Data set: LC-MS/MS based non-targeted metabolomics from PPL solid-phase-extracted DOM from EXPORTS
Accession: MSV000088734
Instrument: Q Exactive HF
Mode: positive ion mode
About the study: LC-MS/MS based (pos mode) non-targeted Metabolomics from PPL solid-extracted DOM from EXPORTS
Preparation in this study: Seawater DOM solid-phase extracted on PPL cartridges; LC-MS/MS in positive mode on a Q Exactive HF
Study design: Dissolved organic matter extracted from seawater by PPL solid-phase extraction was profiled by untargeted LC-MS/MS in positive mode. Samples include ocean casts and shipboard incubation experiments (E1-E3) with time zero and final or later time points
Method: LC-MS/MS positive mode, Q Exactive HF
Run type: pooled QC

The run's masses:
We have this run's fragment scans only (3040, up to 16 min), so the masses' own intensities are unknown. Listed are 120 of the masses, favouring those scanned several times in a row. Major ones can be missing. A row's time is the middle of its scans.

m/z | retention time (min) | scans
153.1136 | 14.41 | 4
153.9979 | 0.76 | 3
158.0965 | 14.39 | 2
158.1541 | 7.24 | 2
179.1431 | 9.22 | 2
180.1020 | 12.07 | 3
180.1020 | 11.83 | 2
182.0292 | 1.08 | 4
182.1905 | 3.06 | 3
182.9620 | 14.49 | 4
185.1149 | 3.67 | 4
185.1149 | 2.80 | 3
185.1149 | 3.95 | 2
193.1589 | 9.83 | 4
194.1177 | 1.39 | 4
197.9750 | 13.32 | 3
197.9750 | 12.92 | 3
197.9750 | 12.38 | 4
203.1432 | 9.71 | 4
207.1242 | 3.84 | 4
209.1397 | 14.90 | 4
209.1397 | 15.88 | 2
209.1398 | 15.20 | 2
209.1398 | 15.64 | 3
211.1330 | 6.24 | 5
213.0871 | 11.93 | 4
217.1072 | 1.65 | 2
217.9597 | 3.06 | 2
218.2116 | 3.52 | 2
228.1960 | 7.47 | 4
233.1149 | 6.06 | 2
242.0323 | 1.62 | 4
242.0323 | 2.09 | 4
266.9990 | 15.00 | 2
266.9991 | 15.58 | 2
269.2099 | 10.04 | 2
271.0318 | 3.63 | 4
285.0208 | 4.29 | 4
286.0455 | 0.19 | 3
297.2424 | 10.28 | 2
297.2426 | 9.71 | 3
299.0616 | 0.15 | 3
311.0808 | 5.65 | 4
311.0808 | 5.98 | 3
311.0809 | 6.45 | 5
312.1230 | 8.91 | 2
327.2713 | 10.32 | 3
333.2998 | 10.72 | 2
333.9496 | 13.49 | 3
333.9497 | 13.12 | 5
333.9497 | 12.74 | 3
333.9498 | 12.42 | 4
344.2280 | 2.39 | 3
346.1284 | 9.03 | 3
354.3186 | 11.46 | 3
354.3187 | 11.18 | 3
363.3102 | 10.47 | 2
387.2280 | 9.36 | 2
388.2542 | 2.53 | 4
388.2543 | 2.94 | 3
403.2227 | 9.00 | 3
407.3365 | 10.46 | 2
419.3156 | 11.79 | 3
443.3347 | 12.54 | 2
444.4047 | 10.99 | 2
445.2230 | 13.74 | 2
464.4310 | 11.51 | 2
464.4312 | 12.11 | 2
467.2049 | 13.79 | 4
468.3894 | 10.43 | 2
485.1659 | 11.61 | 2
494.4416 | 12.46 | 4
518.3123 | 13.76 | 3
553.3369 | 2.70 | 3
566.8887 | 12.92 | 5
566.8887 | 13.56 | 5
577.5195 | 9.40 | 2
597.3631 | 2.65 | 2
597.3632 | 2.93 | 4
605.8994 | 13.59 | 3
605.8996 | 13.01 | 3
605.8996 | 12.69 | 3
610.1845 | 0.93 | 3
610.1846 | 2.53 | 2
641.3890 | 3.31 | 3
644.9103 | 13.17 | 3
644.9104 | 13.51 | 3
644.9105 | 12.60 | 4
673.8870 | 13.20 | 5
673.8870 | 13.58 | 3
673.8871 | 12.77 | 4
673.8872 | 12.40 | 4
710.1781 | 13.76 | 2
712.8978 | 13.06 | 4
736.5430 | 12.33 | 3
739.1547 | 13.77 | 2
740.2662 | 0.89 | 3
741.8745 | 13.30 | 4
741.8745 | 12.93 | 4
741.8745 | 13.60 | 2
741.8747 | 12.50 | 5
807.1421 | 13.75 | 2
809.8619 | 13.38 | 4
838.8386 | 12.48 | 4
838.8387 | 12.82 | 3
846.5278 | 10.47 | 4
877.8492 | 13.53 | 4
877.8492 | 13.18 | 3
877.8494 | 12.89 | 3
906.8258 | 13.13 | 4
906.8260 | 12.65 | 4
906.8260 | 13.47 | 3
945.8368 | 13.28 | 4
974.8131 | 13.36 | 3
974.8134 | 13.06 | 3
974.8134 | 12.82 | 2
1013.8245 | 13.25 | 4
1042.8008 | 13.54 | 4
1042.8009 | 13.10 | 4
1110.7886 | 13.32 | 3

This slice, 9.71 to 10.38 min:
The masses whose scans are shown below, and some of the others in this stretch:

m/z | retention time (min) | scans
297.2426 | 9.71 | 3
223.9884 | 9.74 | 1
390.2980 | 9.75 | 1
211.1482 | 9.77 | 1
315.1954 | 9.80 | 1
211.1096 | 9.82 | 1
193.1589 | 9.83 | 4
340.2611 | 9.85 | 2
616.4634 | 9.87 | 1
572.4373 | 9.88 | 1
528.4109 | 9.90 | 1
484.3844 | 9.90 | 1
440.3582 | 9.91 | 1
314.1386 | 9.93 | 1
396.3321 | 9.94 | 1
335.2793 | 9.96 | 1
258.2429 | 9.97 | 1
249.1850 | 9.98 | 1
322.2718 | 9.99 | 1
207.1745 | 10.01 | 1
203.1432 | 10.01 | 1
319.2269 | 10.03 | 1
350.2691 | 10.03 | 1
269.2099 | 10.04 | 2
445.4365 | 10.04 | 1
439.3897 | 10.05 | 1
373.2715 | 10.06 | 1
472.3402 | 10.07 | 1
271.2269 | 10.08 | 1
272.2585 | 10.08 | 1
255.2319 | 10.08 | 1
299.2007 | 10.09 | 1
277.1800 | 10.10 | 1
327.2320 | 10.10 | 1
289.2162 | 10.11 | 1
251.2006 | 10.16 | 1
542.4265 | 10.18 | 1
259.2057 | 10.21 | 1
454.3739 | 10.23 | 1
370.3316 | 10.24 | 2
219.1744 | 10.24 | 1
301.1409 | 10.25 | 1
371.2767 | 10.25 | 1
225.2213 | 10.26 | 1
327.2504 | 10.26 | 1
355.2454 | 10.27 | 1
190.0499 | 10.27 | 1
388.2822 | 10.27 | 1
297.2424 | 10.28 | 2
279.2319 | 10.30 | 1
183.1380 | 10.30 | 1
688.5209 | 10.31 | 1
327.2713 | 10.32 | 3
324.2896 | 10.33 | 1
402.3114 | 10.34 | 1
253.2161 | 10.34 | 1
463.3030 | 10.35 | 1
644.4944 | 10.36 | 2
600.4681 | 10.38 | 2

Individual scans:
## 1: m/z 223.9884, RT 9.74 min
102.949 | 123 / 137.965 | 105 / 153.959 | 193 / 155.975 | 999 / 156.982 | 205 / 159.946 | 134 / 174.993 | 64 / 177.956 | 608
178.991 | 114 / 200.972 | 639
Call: Reads as inorganic or metal-containing ion.

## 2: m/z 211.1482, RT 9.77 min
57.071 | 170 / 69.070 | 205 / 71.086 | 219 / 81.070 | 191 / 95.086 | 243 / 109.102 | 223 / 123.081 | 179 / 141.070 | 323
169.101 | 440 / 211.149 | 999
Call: The ion is C16H19+.
Peak formulas, by exact mass: 211.149: precursor | 169.101: C13H13+ loss of C3H6 | 141.070: C11H9+ loss of C5H10 | 109.102: C8H13+ loss of C8H6 | 95.086: C7H11+ loss of C9H8 | 81.070: C6H9+ loss of C10H10 | 71.086: C5H11+ loss of C11H8 | 69.070: C5H9+ loss of C11H10 | 57.071: C4H9+ loss of C12H10

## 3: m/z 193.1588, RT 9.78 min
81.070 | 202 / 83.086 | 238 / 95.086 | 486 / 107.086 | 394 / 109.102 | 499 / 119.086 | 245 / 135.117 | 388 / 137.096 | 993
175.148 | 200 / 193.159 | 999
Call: C13H21O+; most likely C13H20O as [M+H]+. No structure assigned.
Peak formulas, by exact mass: 193.159: precursor | 175.148: C13H19+ loss of H2O | 137.096: C9H13O+ loss of C4H8 | 135.117: C10H15+ loss of C3H6O | 119.086: C9H11+ loss of C4H10O | 109.102: C8H13+ loss of C5H8O | 107.086: C8H11+ loss of C5H10O | 95.086: C7H11+ loss of C6H10O | 83.086: C6H11+ loss of C7H10O | 81.070: C6H9+ loss of C7H12O
Ranked candidates for C13H20O [M+H]+: beta-ionone, CC(=O)C=CC1=C(C)CCCC1(C)C: 0.29 | 2-methyl-3-(2,6,6-trimethylcyclohex-2-en-1-yl)prop-2-enal, CC(C=O)=CC1C(C)=CCCC1(C)C: 0.04 | 3a,6-dimethyl-6a-propan-2-yl-3,4-dihydro-1H-pentalen-2-one, CC1=CCC2(C)CC(=O)CC12C(C)C: 0.04 | CC(C)=C1CCC2(C)CC(=O)CC12C: 0.03 | other: 0.60

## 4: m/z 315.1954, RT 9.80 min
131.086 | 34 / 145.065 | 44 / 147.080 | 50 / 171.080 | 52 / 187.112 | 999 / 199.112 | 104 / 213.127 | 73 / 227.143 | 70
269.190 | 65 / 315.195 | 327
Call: Neutral formula C20H26O3 ([M+H]+); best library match 1,4a-dimethyl-9-oxo-7-propan-2-yl-3,4,10,10a-tetrahydro-2H-phenanthrene-1-carboxylic acid, SMILES CC(C)c1ccc2c(c1)C(=O)CC1C(C)(C(=O)O)CCCC21C. Isomers are not excluded. Class: Lipids and lipid-like molecules / Prenol lipids.
Peak formulas, by exact mass: 315.195: precursor | 269.190: C19H25O+ loss of CH2O2 | 227.143: C16H19O+ loss of C4H8O2 | 213.127: C15H17O+ loss of C5H10O2 | 199.112: C14H15O+ loss of C6H12O2 | 187.112: C13H15O+ loss of C7H12O2 | 171.080: C12H11O+ loss of C8H16O2 | 147.080: C10H11O+ loss of C10H16O2 | 145.065: C10H9O+ loss of C10H18O2 | 131.086: C10H11+ loss of C10H16O3

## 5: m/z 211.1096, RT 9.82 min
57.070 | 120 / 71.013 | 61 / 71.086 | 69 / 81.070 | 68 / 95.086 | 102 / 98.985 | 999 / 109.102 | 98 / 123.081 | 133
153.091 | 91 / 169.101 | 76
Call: Tentative composition C8H20O4P+.
Peak formulas, by exact mass: 123.081: C8H11O+ | 109.102: C8H13+ | 98.985: H4O4P+ loss of C8H16 | 95.086: C7H11+ | 81.070: C6H9+ | 71.086: C5H11+ loss of C3H9O4P | 57.070: C4H9+ loss of C4H11O4P

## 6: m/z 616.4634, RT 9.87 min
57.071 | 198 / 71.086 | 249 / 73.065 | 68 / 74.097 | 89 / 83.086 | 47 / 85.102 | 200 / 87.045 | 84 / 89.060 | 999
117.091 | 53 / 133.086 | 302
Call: C30H66NO11+; most likely C30H62O11 as [M+NH4]+. No structure assigned. Likely class: Organooxygen compounds.
Peak formulas, by exact mass: 133.086: C6H13O3+ | 117.091: C6H13O2+ | 89.060: C4H9O2+ | 87.045: C4H7O2+ | 85.102: C6H13+ | 83.086: C6H11+ | 73.065: C4H9O+ | 71.086: C5H11+ | 57.071: C4H9+
Ranked candidates for C30H62O11 [M+NH4]+: CCCCCCCCCCOCCOCCOCCOCCOCCOCCOCCOCCOCCOCCO: 0.46 | other: 0.54

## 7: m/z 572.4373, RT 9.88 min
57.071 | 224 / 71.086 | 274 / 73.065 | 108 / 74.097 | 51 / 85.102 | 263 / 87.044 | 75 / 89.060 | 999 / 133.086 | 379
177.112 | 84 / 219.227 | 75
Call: The ion is C28H62NO10+. Likely class: Organooxygen compounds.
Peak formulas, by exact mass: 177.112: C8H17O4+ | 133.086: C6H13O3+ | 89.060: C4H9O2+ | 87.044: C4H7O2+ | 85.102: C6H13+ | 73.065: C4H9O+ | 71.086: C5H11+ | 57.071: C4H9+

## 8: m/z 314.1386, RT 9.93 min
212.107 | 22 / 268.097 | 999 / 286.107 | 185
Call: Coumarin 314, CCOC(=O)c1cc2cc3c4c(c2oc1=O)CCCN4CCC3 or a close isomer (C18H19NO4, [M+H]+). Likely class: Coumarins and derivatives.
Peak formulas, by exact mass: 286.107: C16H16NO4+ loss of C2H4 | 268.097: C16H14NO3+ loss of C2H6O
Ranked candidates for C18H19NO4 [M+H]+: Coumarin 314, CCOC(=O)c1cc2cc3c4c(c2oc1=O)CCCN4CCC3: 0.45 | other: 0.55

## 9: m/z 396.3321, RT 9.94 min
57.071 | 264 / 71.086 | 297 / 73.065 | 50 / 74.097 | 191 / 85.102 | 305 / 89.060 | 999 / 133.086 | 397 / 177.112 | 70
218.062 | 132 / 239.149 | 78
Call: Tentatively 2-[2-[2-[2-(2-decoxyethoxy)ethoxy]ethoxy]ethoxy]ethanol, CCCCCCCCCCOCCOCCOCCOCCOCCO or a related isomer (C20H42O6, [M+NH4]+). Likely class: Organooxygen compounds.
Peak formulas, by exact mass: 239.149: C10H23O6+ loss of C10H23N | 177.112: C8H17O4+ | 133.086: C6H13O3+ | 89.060: C4H9O2+ | 85.102: C6H13+ | 73.065: C4H9O+ | 71.086: C5H11+ | 57.071: C4H9+

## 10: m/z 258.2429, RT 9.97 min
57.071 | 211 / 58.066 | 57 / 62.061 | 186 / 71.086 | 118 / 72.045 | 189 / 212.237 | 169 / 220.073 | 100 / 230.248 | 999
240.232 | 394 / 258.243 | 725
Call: C15H32NO2+; most likely C15H31NO2 as [M+H]+. No structure assigned. Likely class: Carboxylic acids and derivatives.
Peak formulas, by exact mass: 258.243: precursor | 240.232: C15H30NO+ loss of H2O | 230.248: C14H32NO+ loss of CO | 72.045: C3H6NO+ loss of C12H26O | 71.086: C5H11+ loss of C10H21NO2 | 62.061: C2H8NO+ loss of C13H24O | 58.066: C3H8N+ | 57.071: C4H9+
Ranked candidates for C15H31NO2 [M+H]+: CCCCCCCCCCCCN(C=O)CCO (in silico): 0.20 | other: 0.80

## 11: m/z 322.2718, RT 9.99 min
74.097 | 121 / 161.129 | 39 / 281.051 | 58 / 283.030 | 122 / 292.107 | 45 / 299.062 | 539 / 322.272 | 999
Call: Formula: undetermined. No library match.

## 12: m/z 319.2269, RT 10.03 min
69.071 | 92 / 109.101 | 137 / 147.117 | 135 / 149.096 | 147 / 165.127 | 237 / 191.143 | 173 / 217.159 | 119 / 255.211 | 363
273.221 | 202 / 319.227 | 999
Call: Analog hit: 7-hydroxy-1,4a-dimethyl-9-oxo-7-propan-2-yl-2,3,4,4b,5,6,10,10a-octahydrophenanthrene-1-carboxylic acid | CC(C)C1(O)C=C2C(=O)CC3C(C)(C(=O)O)CCCC3(C)C2CC1 | [M+H-H2O]+ | delta +2.0157 | +H2. That gives C20H31O3+. The formula is firmer than the structure.
Peak formulas, by exact mass: 319.227: precursor | 273.221: C19H29O+ loss of CH2O2 | 255.211: C19H27+ loss of CH2O2 + H2O | 217.159: C15H21O+ loss of C5H10O2 | 191.143: C13H19O+ loss of C7H12O2 | 165.127: C11H17O+ loss of C9H14O2 | 149.096: C10H13O+ loss of C10H18O2 | 147.117: C11H15+ loss of C9H16O3 | 109.101: C8H13+

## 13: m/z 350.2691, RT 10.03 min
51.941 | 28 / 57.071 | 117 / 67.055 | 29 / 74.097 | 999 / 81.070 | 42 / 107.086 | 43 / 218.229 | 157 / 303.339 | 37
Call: The ion is C21H36NO3+.
Peak formulas, by exact mass: 107.086: C8H11+ | 81.070: C6H9+ | 74.097: C4H12N+ | 57.071: C4H9+

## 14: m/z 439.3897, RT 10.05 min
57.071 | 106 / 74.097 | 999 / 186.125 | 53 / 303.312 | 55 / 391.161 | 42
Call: Tentative composition C26H51N2O3+. This scan alone may not settle the call.
Peak formulas, by exact mass: 74.097: C4H12N+ | 57.071: C4H9+

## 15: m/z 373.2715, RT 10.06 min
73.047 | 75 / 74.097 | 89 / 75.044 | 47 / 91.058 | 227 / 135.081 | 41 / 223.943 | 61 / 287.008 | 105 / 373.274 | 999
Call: Formula: undetermined. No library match.

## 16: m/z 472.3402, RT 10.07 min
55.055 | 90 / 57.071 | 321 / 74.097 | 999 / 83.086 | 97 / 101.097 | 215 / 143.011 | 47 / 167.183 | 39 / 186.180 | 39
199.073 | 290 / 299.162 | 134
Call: Candidate ion formulas, none certain: C22H51NO7P+, score 0.15. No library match.

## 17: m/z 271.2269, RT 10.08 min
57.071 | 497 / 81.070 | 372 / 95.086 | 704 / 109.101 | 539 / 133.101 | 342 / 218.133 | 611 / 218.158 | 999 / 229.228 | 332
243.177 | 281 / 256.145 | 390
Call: Tentative composition C16H31O3+. Another ion of the same compound would help confirm this.

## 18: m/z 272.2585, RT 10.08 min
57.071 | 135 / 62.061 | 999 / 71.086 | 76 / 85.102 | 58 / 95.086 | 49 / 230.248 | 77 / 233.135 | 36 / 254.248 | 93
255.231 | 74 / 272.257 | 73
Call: Lipid: NAE 14:0 (C16H33NO2, [M+H]+).
Peak formulas, by exact mass: 272.257: precursor | 254.248: C16H32NO+ loss of H2O | 230.248: C14H32NO+ loss of C2H2O | 95.086: C7H11+ | 85.102: C6H13+ loss of C10H21NO2 | 71.086: C5H11+ | 62.061: C2H8NO+ | 57.071: C4H9+

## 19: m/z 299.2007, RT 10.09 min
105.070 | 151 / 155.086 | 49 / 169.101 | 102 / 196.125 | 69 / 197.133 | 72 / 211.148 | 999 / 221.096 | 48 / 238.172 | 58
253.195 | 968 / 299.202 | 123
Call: The ion is C20H27O2+.
Peak formulas, by exact mass: 299.202: precursor | 253.195: C19H25+ loss of CH2O2 | 211.148: C16H19+ loss of C4H8O2 | 197.133: C15H17+ loss of C5H10O2 | 169.101: C13H13+ loss of C7H14O2 | 155.086: C12H11+ loss of C8H16O2 | 105.070: C8H9+ loss of C12H18O2

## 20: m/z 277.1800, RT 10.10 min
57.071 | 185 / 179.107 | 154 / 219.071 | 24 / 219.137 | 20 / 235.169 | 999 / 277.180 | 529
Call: The ion is C17H25O3+.
Peak formulas, by exact mass: 277.180: precursor | 235.169: C15H23O2+ loss of C2H2O | 179.107: C11H15O2+ loss of C6H10O | 57.071: C4H9+

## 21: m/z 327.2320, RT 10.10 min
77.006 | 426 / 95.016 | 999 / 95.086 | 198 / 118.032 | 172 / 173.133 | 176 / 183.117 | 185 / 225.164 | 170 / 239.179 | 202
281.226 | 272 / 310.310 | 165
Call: Tentative composition C22H31O2+.

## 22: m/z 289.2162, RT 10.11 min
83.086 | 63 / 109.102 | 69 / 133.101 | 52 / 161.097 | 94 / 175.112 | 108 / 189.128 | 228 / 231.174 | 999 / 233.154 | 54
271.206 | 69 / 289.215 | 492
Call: C19H29O2+; most likely C19H28O2 as [M+H]+. No structure assigned.
Peak formulas, by exact mass: 289.215: precursor | 271.206: C19H27O+ loss of H2O | 233.154: C15H21O2+ loss of C4H8 | 231.174: C16H23O+ loss of C3H6O | 189.128: C13H17O+ loss of C6H12O | 175.112: C12H15O+ loss of C7H14O | 161.097: C11H13O+ loss of C8H16O | 133.101: C10H13+ loss of C9H16O2 | 109.102: C8H13+ loss of C11H16O2 | 83.086: C6H11+
Ranked candidates for C19H28O2 [M+H]+: CC1COC(C)(c2ccc3c(c2)C(C)(C)CCC3(C)C)O1: 0.22 | Cc1cc2c(cc1C1OCC(C)O1)C(C)(C)CCC2(C)C: 0.07 | 1-[2,4,6-tri(propan-2-yl)phenyl]butane-1,3-dione, CC(=O)CC(=O)c1c(C(C)C)cc(C(C)C)cc1C(C)C: 0.05 | other: 0.66

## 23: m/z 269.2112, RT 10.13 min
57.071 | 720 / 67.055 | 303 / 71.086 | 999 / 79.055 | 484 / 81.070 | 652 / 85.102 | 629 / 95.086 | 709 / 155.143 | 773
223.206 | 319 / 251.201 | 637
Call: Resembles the [M+H-H2O]+ spectrum of 8-hydroxy-8-(3-octyloxiran-2-yl)octanoic acid (CCCCCCCCC1OC1C(O)CCCCCCC(=O)O, m/z 297.2424); the precursor differs by -C2H4. Ion formula C16H29O3+. The link is tentative.
Peak formulas, by exact mass: 251.201: C16H27O2+ loss of H2O | 223.206: C15H27O+ loss of CH2O2 | 155.143: C10H19O+ loss of C6H10O2 | 95.086: C7H11+ loss of C9H18O3 | 85.102: C6H13+ loss of C10H16O3 | 81.070: C6H9+ loss of C10H20O3 | 79.055: C6H7+ loss of C10H22O3 | 71.086: C5H11+ loss of C11H18O3 | 67.055: C5H7+ | 57.071: C4H9+

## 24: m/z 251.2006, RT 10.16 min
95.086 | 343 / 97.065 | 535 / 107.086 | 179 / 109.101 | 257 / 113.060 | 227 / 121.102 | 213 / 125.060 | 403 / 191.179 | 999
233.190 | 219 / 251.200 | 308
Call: Level 3: C16H26O2 | [M+H]+ | Sclareolide or isomer | C1(C)(C)CCCC2(C)C1CCC1(C)OC(=O)CC12. Compound class: Organoheterocyclic compounds > Naphthofurans.
Peak formulas, by exact mass: 251.200: precursor | 233.190: C16H25O+ loss of H2O | 191.179: C14H23+ loss of C2H4O2 | 121.102: C9H13+ loss of C7H14O2 | 109.101: C8H13+ loss of C8H14O2 | 107.086: C8H11+ loss of C8H16O2 | 97.065: C6H9O+ loss of C10H18O | 95.086: C7H11+ loss of C9H16O2

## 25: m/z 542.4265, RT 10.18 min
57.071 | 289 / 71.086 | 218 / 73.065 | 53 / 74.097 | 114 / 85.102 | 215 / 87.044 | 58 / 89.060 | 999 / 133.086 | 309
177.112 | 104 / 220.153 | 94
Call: Tentatively CCCCCCCCCCCOCCOCCOCCOCCOCCOCCOCCOCCO or a related isomer (C27H56O9, [M+NH4]+). Likely class: Organooxygen compounds.
Peak formulas, by exact mass: 177.112: C8H17O4+ | 133.086: C6H13O3+ | 89.060: C4H9O2+ | 87.044: C4H7O2+ | 85.102: C6H13+ | 73.065: C4H9O+ | 71.086: C5H11+ | 57.071: C4H9+

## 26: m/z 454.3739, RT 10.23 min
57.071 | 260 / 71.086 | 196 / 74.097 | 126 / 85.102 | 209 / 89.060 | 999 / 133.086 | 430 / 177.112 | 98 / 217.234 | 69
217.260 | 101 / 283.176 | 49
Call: Tentatively CCCCCCCCCCCOCCOCCOCCOCCOCCOCCO or a related isomer (C23H48O7, [M+NH4]+). Likely class: Organooxygen compounds.
Peak formulas, by exact mass: 283.176: C12H27O7+ loss of C11H25N | 177.112: C8H17O4+ | 133.086: C6H13O3+ | 89.060: C4H9O2+ | 85.102: C6H13+ | 71.086: C5H11+ | 57.071: C4H9+

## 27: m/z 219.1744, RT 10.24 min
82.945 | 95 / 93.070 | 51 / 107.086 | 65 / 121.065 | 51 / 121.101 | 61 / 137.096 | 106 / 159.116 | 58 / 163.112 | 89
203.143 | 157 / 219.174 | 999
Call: The ion is C15H23O+.
Peak formulas, by exact mass: 219.174: precursor | 163.112: C11H15O+ loss of C4H8 | 159.116: C12H15+ loss of C3H8O | 137.096: C9H13O+ loss of C6H10 | 121.101: C9H13+ loss of C6H10O | 121.065: C8H9O+ loss of C7H14 | 107.086: C8H11+ loss of C7H12O | 93.070: C7H9+ loss of C8H14O

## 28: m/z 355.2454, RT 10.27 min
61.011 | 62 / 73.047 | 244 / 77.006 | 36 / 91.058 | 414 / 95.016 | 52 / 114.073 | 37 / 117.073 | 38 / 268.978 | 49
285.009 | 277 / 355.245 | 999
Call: Reads as siloxane background ion.

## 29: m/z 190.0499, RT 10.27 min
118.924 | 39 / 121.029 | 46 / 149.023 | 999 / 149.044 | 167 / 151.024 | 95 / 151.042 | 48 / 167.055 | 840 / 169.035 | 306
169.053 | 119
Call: Tentative composition C10H8NO3+. Some main peaks are unassigned, so the spectrum may be mixed.

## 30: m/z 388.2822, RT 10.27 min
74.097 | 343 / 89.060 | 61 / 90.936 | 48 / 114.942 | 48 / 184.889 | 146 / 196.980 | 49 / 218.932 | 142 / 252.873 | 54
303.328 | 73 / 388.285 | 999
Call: Formula: undetermined. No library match.

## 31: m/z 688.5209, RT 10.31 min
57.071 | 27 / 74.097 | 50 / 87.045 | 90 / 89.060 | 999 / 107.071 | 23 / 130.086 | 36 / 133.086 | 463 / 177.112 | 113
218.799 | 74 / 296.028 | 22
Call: C34H74NO12+; most likely C34H70O12 as [M+NH4]+. No structure assigned. Likely class: Organooxygen compounds.
Peak formulas, by exact mass: 177.112: C8H17O4+ | 133.086: C6H13O3+ | 89.060: C4H9O2+ | 87.045: C4H7O2+
Ranked candidates for C34H70O12 [M+NH4]+: CCCCCCCCCCCCOCCOCCOCCOCCOCCOCCOCCOCCOCCOCCOCCO: 0.36 | CCCCCCCCCCC(C)OCCOCCOCCOCCOCCOCCOCCOCCOCCOCCOCCO (in silico): 0.04 | other: 0.60

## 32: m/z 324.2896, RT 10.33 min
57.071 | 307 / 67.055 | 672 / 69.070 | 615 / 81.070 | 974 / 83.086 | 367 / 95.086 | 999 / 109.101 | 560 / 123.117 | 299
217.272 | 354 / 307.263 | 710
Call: C20H38NO2+; most likely C20H34O2 as [M+NH4]+. No structure assigned.
Peak formulas, by exact mass: 307.263: C20H35O2+ loss of NH3 | 123.117: C9H15+ | 109.101: C8H13+ | 95.086: C7H11+ | 83.086: C6H11+ | 81.070: C6H9+ | 69.070: C5H9+ | 67.055: C5H7+ | 57.071: C4H9+

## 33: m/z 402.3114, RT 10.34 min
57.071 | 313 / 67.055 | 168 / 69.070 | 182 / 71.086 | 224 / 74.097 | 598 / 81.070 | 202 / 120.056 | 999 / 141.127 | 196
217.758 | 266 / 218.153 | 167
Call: Formula: undetermined. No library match.

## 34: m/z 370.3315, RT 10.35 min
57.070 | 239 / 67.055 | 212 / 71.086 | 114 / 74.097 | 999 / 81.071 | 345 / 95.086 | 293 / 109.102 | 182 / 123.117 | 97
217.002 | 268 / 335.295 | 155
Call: The ion is C22H44NO3+. This scan alone may not settle the call.
Peak formulas, by exact mass: 335.295: C22H39O2+ loss of H2O + NH3 | 123.117: C9H15+ | 109.102: C8H13+ | 95.086: C7H11+ | 81.071: C6H9+ | 74.097: C4H12N+ | 71.086: C5H11+ | 67.055: C5H7+ | 57.070: C4H9+

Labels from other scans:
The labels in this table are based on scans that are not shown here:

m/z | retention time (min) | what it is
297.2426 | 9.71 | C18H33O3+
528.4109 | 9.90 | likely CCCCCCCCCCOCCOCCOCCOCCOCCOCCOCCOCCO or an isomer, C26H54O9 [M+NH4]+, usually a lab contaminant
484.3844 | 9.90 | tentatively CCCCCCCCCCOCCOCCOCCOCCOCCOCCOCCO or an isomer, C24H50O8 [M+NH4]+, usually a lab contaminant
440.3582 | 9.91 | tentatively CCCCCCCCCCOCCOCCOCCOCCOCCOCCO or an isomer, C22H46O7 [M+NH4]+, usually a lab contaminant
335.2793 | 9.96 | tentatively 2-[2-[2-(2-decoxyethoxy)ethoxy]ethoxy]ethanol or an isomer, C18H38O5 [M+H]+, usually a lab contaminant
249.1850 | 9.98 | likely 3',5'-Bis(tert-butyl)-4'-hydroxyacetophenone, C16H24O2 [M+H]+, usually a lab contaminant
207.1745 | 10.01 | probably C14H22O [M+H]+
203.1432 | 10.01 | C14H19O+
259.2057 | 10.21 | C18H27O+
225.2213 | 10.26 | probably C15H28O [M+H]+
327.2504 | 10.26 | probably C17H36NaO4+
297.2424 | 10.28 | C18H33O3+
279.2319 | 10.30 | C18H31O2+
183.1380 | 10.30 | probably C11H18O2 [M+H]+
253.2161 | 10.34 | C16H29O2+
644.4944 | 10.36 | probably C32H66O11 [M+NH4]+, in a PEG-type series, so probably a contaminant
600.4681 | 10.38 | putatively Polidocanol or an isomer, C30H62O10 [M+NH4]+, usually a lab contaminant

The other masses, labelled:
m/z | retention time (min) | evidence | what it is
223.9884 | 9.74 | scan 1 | probably an inorganic or metal-containing ion
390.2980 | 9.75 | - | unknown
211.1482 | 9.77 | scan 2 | C16H19+
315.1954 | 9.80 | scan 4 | putatively 1,4a-dimethyl-9-oxo-7-propan-2-yl-3,4,10,10a-tetrahydro-2H-phenanthrene-1-carboxylic acid, C20H26O3 [M+H]+
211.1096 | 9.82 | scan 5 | tentatively C8H20O4P+
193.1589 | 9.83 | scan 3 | probably C13H20O [M+H]+
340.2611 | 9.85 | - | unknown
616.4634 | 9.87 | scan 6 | probably C30H62O11 [M+NH4]+, in a PEG-type series, so probably a contaminant
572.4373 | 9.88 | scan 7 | C28H62NO10+, in a PEG-type series, so probably a contaminant
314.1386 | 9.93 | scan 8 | Coumarin 314 or an isomer, C18H19NO4 [M+H]+, usually a lab contaminant
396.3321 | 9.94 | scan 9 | tentatively 2-[2-[2-[2-(2-decoxyethoxy)ethoxy]ethoxy]ethoxy]ethanol or an isomer, C20H42O6 [M+NH4]+, usually a lab contaminant
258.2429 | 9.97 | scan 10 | probably C15H31NO2 [M+H]+
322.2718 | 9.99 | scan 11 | unknown
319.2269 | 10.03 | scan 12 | C20H31O3+
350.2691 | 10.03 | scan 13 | C21H36NO3+
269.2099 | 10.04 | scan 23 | C16H29O3+
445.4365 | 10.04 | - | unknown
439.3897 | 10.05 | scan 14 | tentatively C26H51N2O3+
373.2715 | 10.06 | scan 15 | unknown
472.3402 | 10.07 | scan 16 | unknown
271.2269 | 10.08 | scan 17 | tentatively C16H31O3+
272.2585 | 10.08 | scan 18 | NAE 14:0, C16H33NO2 [M+H]+
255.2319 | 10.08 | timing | probably [M+H-NH3]+ of the molecule that gives 272.2585 (NAE 14:0)
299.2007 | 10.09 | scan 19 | C20H27O2+
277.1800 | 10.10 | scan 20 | C17H25O3+
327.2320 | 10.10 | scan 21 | tentatively C22H31O2+
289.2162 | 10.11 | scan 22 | probably C19H28O2 [M+H]+
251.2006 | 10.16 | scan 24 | tentatively Sclareolide or an isomer, C16H26O2 [M+H]+
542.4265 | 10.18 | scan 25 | tentatively CCCCCCCCCCCOCCOCCOCCOCCOCCOCCOCCOCCO or an isomer, C27H56O9 [M+NH4]+, usually a lab contaminant
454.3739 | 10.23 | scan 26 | tentatively CCCCCCCCCCCOCCOCCOCCOCCOCCOCCO or an isomer, C23H48O7 [M+NH4]+, usually a lab contaminant
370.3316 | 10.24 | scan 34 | probably C22H44NO3+
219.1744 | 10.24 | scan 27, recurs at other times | C15H23O+ (perhaps background, or a peak's tail)
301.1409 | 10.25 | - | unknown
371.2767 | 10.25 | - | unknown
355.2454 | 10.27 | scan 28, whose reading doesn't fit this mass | unknown
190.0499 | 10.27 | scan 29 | tentatively C10H8NO3+ (the spectrum may be mixed)
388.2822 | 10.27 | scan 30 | unknown
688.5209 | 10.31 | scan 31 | probably C34H70O12 [M+NH4]+, in a PEG-type series, so probably a contaminant
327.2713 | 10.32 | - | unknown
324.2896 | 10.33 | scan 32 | probably C20H34O2 [M+NH4]+
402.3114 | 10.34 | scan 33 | unknown
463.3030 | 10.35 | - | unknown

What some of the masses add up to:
- At 10.08 min, 2 masses probably come from one molecule, NAE 14:0 (C16H33NO2): 272.2585 [M+H]+ and 255.2319 [M+H-NH3]+.